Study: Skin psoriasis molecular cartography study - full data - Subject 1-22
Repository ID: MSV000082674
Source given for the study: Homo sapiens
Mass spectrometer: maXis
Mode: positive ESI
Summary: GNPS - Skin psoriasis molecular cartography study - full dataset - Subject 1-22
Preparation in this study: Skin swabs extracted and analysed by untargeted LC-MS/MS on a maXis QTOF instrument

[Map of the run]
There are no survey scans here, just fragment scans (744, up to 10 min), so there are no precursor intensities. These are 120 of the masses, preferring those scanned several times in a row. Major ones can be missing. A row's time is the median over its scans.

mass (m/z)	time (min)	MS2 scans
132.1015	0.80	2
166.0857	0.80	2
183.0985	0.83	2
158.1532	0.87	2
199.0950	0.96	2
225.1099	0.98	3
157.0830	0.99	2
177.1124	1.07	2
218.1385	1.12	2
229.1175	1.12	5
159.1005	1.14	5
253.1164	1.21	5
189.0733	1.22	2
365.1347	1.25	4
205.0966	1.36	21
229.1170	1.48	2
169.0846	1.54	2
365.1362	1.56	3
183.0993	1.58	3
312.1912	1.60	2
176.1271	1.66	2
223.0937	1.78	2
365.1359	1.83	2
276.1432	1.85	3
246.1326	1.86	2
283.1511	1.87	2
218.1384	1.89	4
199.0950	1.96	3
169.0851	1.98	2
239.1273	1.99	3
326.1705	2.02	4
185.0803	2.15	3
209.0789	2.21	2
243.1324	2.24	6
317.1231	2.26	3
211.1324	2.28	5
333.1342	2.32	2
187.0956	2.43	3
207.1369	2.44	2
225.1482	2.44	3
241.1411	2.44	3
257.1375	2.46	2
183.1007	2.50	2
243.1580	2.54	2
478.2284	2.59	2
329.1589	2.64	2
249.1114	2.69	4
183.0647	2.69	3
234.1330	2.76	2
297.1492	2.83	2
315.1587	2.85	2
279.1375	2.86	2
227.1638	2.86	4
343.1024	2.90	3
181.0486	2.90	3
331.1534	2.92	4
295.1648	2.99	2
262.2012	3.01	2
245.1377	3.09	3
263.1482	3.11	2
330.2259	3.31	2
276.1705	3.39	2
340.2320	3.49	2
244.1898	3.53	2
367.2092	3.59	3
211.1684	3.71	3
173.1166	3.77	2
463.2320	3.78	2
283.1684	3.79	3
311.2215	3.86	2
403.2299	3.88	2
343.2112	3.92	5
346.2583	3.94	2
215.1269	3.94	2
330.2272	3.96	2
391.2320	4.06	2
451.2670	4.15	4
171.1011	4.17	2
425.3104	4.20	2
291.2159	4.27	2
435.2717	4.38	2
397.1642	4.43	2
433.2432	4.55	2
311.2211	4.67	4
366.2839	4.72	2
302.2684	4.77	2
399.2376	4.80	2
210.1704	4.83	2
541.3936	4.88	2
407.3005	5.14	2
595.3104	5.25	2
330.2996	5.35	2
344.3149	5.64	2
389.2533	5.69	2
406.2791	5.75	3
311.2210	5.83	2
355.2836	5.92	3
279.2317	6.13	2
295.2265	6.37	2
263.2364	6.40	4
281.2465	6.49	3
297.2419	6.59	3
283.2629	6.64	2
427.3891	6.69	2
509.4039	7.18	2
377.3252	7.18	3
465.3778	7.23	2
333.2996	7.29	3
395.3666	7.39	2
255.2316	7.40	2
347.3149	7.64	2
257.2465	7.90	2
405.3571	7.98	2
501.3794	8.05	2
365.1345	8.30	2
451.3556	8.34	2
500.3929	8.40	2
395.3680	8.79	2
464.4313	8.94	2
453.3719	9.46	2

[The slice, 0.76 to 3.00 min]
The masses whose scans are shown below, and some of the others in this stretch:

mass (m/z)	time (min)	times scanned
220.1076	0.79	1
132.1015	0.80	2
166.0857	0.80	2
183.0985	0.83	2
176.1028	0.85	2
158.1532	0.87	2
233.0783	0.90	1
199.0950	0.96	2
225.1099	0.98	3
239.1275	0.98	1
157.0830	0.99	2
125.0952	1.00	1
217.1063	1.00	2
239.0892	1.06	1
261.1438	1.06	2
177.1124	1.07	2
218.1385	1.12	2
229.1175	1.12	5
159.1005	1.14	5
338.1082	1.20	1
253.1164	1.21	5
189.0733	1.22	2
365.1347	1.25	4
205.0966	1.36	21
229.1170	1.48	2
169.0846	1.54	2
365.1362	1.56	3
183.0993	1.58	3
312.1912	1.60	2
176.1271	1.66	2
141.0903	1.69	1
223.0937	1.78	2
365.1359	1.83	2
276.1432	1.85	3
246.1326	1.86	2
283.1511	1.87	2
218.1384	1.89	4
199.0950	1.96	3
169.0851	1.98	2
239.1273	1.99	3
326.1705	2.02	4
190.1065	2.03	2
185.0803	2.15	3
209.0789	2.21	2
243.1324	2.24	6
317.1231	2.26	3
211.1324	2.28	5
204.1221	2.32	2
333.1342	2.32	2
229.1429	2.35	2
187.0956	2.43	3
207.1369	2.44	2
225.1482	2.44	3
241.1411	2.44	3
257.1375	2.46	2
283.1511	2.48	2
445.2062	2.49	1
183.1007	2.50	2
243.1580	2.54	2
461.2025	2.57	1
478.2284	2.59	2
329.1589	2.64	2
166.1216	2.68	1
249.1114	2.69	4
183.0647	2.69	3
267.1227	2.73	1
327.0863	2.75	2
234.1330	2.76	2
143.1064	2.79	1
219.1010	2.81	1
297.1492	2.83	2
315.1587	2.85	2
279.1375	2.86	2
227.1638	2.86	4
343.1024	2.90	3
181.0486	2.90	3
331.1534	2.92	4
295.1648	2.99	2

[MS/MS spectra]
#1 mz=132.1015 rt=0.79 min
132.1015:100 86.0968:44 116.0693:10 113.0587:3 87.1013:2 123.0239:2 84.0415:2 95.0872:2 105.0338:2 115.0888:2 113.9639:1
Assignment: Ion C6H14NO2+, likely [M+H]+ of C6H13NO2; structure open. Confidence 0.88. Likely class: Carboxylic acids and derivatives. This scan alone may not settle the call.
Structure candidates for C6H13NO2 [M+H]+, most likely first: Leucine, CC(C)CC(N)C(=O)O, p=0.12 | Isoleucine, CCC(C)C(N)C(=O)O, p=0.06 | none of these, p=0.82

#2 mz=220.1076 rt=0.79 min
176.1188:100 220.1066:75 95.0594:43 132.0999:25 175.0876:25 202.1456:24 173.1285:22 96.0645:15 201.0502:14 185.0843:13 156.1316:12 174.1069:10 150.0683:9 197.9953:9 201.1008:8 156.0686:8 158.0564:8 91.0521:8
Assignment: Ion formula probably C11H14N3O2+.

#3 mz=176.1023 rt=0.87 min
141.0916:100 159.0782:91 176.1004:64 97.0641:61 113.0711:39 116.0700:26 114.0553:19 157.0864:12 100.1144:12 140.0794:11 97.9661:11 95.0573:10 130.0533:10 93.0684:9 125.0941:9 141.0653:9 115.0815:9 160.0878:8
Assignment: By mass alone: 116.0700 C5H10NO2+, 114.0553 C5H8NO2+, 113.0711 C5H9N2O+.

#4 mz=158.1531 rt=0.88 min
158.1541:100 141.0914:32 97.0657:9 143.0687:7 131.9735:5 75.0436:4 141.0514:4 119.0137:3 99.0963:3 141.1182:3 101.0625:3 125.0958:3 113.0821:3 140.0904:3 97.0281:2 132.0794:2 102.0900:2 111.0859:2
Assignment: Ion formula probably C9H20NO+. This spectrum alone may not be enough to confirm it.

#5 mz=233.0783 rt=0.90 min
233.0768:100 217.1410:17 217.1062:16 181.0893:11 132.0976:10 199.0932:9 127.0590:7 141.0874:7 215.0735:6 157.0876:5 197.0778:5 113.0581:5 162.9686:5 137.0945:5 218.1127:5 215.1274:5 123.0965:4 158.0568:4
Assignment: Ion formula probably C11H14NaO4+. This spectrum alone may not be enough to confirm it.

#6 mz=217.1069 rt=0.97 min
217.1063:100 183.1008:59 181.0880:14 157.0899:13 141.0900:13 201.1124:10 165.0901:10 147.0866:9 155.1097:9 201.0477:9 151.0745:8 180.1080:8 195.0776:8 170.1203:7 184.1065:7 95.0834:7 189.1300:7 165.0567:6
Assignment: Ion formula probably C10H17O5+.

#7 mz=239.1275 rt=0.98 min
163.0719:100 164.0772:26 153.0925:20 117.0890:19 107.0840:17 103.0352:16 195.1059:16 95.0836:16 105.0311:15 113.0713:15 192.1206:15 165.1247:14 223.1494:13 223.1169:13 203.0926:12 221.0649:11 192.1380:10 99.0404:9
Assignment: Ion C13H19O4+, likely [M+H]+ of C13H18O4; structure open.

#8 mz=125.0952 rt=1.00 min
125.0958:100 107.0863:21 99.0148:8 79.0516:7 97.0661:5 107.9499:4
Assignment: Ion formula probably C8H13O+.

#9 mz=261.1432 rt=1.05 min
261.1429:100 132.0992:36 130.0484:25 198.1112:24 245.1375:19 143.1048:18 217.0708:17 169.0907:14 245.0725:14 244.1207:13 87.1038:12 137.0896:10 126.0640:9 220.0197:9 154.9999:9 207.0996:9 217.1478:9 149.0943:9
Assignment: Composition C11H21N2O5+; not identified further. This scan alone may not settle the call.

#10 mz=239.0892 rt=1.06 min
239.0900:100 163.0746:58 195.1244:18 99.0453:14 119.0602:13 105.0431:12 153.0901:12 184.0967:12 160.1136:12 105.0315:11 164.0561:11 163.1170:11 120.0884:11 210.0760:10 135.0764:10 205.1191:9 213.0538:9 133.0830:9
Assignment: Ion formula probably C10H16NaO5+. Another ion of the same compound would help confirm this.

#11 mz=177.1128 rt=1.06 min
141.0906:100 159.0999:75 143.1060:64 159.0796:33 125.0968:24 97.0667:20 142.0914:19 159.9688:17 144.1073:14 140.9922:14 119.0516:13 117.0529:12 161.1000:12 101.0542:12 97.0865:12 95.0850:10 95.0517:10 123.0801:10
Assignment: Composition C8H17O4+; not identified further. This scan alone may not settle the call.

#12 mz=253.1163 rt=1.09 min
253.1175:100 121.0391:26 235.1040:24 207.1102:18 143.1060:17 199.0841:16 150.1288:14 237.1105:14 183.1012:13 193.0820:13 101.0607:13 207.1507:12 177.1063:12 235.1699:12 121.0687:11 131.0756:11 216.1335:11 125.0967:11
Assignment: Ion formula probably C12H17N2O4+. This scan alone may not settle the call.

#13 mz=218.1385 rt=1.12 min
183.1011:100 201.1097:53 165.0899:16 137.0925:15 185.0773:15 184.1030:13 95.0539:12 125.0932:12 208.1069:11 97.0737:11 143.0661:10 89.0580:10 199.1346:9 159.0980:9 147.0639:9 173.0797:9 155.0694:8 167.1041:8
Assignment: Assigned ions: 183.1011 C10H15O3+, 173.0797 C8H13O4+, 165.0899 C10H13O2+, 155.0694 C8H11O3+, 147.0639 C6H11O4+. Composition C10H20NO4+; not identified further.

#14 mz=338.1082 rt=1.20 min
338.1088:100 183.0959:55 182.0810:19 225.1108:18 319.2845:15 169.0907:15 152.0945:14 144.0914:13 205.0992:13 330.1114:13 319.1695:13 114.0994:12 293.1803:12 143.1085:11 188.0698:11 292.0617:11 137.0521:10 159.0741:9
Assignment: Not annotated.

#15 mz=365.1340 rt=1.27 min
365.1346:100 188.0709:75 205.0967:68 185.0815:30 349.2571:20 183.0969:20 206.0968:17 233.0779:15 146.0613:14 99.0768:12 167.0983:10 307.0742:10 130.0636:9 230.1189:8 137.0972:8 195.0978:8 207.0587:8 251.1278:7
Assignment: Fragment formulas: 205.0967 C11H13N2O2+, 188.0709 C11H10NO2+. Ion formula probably C17H21N2O7+. Confidence 0.57.

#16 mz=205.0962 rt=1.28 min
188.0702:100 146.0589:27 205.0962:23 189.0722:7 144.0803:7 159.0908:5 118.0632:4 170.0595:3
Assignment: [M+H]+ of Tryptophan (C11H12N2O2); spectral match. NC(Cc1c[nH]c2ccccc12)C(=O)O Alternative with the same formula: O=C(O)CNCc1c[nH]c2ccccc12. (Organoheterocyclic compounds / Indoles and derivatives)

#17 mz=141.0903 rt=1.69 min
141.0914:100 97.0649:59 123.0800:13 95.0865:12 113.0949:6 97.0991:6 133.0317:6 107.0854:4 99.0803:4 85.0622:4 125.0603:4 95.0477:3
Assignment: Fragments: 125.0603 C7H9O2+, 123.0800 C8H11O+, 113.0949 C7H13O+, 99.0803 C6H11O+, 97.0649 C6H9O+, 95.0865 C7H11+. Composition C8H13O2+; not identified further. Confidence 0.99.

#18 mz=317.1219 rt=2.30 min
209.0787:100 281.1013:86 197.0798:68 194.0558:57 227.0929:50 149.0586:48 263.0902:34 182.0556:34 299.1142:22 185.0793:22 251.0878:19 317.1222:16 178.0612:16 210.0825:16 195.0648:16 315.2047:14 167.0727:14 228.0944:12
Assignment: Composition C14H21O8+; not identified further. Possibly formed in the source. Confidence 0.98.

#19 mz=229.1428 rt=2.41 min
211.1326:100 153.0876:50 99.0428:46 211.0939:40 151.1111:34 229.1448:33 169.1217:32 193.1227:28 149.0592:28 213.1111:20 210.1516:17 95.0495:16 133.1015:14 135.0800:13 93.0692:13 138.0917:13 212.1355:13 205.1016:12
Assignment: Fragment formulas: 211.1326 C12H19O3+, 99.0428 C5H7O2+. Ion C12H21O4+, likely [M+H]+ of C12H20O4; structure open. Confidence 0.93.

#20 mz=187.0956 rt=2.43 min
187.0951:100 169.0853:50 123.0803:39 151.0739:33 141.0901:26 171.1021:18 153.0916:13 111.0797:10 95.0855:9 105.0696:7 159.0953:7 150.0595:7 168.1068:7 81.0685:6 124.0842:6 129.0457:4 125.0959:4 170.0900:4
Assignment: Ion C9H15O4+, likely [M+H]+ of C9H14O4; structure open. Confidence 0.87.

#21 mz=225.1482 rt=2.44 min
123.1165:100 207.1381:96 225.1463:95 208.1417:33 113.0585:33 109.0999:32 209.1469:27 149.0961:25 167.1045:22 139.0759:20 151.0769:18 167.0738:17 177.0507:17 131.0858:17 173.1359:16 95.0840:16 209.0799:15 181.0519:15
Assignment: Composition C13H21O3+; not identified further. Confidence 0.98.

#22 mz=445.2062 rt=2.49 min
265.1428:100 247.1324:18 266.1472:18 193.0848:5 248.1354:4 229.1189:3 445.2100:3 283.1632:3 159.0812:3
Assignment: Level 3: C21H32O10 | [M+H]+ | CC(C=CC1(O)C2(C)COC1(C)CC(OC1OC(CO)C(O)C(O)C1O)C2)=CC(=O)O or isomer. (Lipids and lipid-like molecules > Prenol lipids)

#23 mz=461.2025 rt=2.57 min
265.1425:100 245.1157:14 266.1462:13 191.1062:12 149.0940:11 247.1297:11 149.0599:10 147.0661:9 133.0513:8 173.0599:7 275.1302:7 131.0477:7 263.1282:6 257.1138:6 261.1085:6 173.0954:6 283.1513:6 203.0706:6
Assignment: Fragments: 265.1425 C15H21O4+, 245.1157 C15H17O3+, 191.1062 C12H15O2+, 149.0599 C9H9O2+. Tentatively CC(CCc1ccc(O)cc1)OC1OC(COC2OCC(O)(CO)C2O)C(O)C(O)C1O or a related isomer (C21H32O11, [M+H]+). Confidence 0.51.

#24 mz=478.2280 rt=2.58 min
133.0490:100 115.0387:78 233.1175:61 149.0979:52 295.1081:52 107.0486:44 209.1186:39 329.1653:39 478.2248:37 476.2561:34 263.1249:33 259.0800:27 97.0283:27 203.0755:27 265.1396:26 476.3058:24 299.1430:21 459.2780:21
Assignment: Comes out with scan 23, and together they fit one molecule, C21H32O11, as [M+H]+ there and [M+NH4]+ here. The ion is then C21H36NO11+.

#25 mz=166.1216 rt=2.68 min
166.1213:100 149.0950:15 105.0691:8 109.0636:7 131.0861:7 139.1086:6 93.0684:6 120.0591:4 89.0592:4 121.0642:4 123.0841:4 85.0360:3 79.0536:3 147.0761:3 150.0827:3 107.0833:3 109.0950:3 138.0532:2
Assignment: Assigned ions: 149.0950 C10H13O+, 105.0691 C8H9+. Composition C10H16NO+; not identified further. Confidence 0.90.

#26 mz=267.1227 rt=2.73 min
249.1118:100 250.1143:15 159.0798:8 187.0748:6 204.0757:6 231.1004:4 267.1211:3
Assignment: Ion C14H19O5+, likely [M+H]+ of C14H18O5; structure open. Confidence 0.96.

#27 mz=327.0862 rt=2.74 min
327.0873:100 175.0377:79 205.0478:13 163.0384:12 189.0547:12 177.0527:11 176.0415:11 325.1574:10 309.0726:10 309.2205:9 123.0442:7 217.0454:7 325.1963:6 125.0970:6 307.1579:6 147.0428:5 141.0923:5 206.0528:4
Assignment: Composition C18H15O6+; not identified further. Confidence 1.00.

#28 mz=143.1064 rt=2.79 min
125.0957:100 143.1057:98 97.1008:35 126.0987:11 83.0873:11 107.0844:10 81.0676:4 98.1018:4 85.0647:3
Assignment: Assigned product ions: 125.0957 C8H13O+, 97.1008 C7H13+. Ion C8H15O2+, likely [M+H]+ of C8H14O2; structure open. Confidence 0.98. Likely class: Lactones.
Structure candidates for C8H14O2 [M+H]+, most likely first: CCCC1CCCC(=O)O1, p=0.21 | gamma-Octanolactone, CCCCC1CCC(=O)O1, p=0.12 | none of these, p=0.67

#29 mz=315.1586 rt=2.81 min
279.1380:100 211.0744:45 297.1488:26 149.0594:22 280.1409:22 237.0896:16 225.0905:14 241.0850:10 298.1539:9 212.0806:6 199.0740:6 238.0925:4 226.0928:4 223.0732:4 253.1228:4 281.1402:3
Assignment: Composition C19H23O4+; not identified further. Confidence 1.00.

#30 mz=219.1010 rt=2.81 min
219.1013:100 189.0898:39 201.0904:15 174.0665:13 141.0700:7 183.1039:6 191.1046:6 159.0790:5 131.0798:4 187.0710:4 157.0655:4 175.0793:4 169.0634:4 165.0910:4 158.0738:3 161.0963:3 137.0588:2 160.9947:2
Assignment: Composition C13H15O3+; not identified further. Confidence 1.00.

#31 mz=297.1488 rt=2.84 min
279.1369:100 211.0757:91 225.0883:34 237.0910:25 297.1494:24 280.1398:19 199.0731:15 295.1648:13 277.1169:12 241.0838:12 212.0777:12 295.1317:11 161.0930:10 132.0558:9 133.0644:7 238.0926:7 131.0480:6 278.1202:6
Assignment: Ion C19H21O3+, likely [M+H]+ of C19H20O3; structure open. Confidence 0.94.
Structure candidates for C19H20O3 [M+H]+, most likely first: Acerogenin L, O=C1CCCCc2ccc(cc2)Oc2cc(ccc2O)CC1, p=0.11 | Oc1ccc2cc1Oc1ccc(cc1)CCC(O)CCC=C2 (in silico), p=0.05 | none of these, p=0.84

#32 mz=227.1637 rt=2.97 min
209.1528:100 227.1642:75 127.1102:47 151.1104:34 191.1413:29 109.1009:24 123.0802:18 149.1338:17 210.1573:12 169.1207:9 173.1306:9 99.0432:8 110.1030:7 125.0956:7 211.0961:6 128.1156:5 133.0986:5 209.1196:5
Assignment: Composition C13H23O3+; not identified further. Confidence 1.00.

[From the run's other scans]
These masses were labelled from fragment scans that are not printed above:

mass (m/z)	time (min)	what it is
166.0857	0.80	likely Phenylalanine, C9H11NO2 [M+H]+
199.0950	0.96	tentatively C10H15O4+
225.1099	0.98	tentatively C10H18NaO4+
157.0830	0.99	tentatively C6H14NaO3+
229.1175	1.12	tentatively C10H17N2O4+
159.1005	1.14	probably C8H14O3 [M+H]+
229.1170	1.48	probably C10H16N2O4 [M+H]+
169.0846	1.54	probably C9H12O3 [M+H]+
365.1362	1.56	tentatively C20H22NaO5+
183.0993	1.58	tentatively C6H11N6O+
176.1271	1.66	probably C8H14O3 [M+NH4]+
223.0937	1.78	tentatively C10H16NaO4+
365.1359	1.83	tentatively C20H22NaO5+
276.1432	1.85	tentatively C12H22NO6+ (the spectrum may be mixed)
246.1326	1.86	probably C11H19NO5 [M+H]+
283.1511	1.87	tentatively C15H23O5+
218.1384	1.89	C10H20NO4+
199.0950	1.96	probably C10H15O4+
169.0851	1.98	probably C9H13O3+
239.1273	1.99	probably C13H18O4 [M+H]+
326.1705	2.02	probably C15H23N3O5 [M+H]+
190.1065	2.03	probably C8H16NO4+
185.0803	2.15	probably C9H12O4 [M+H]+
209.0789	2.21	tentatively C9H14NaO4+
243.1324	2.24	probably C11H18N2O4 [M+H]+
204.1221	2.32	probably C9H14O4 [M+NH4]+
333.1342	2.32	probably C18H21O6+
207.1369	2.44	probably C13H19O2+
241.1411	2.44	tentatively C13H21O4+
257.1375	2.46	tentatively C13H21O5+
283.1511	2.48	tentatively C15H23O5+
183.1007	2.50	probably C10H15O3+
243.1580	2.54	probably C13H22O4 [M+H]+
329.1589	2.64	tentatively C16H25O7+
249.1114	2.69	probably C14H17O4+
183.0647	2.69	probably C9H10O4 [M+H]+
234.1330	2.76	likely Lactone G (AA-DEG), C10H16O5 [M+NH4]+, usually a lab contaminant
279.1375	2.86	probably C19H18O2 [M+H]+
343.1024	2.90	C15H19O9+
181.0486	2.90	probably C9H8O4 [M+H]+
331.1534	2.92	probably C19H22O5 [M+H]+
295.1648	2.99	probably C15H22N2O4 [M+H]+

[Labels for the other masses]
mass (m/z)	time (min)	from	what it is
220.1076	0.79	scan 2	tentatively C11H14N3O2+
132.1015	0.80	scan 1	probably C6H13NO2 [M+H]+
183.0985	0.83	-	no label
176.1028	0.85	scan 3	no label
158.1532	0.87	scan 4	tentatively C9H20NO+
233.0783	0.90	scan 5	tentatively C11H14NaO4+
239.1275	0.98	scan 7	probably C13H18O4 [M+H]+
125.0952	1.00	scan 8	tentatively C8H13O+
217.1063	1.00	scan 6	tentatively C10H17O5+
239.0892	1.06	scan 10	tentatively C10H16NaO5+
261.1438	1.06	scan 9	probably C11H21N2O5+
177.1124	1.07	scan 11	probably C8H17O4+
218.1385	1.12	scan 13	probably C10H20NO4+
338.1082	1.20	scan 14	no label
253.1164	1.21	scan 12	tentatively C12H17N2O4+
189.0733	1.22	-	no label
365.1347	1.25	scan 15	tentatively C17H21N2O7+
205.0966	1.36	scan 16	putatively Tryptophan or an isomer, C11H12N2O2 [M+H]+
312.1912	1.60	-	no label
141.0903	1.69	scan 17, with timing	probably [M+H-H2O]+ of the molecule that gives 176.1271 (C8H14O3)
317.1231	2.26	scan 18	C14H21O8+
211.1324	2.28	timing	probably [M+H-H2O]+ of the molecule that gives 229.1429 (C12H20O4)
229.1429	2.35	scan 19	probably C12H20O4 [M+H]+
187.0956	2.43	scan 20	probably C9H14O4 [M+H]+
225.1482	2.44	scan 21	C13H21O3+
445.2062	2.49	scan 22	tentatively CC(C=CC1(O)C2(C)COC1(C)CC(OC1OC(CO)C(O)C(O)C1O)C2)=CC(=O)O or an isomer, C21H32O10 [M+H]+
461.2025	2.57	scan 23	tentatively CC(CCc1ccc(O)cc1)OC1OC(COC2OCC(O)(CO)C2O)C(O)C(O)C1O or an isomer, C21H32O11 [M+H]+
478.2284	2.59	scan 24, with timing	probably [M+NH4]+ of the molecule that gives 461.2025 (C21H32O11)
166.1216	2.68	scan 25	C10H16NO+
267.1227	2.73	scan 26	probably C14H18O5 [M+H]+
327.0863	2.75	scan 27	C18H15O6+
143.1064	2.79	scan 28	probably C8H14O2 [M+H]+
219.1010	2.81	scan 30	C13H15O3+
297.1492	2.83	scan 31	probably C19H20O3 [M+H]+
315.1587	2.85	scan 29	C19H23O4+
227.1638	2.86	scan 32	C13H23O3+

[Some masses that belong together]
- At 1.66 min, 2 masses probably come from one molecule, C8H14O3: 176.1271 [M+NH4]+ and 141.0903 [M+H-H2O]+.
- At 2.35 min, 2 masses probably come from one molecule, C12H20O4: 229.1429 [M+H]+ and 211.1324 [M+H-H2O]+.
- At 2.57 min, 2 masses probably come from one molecule, tentatively CC(CCc1ccc(O)cc1)OC1OC(COC2OCC(O)(CO)C2O)C(O)C(O)C1O or an isomer (C21H32O11): 461.2025 [M+H]+ and 478.2284 [M+NH4]+.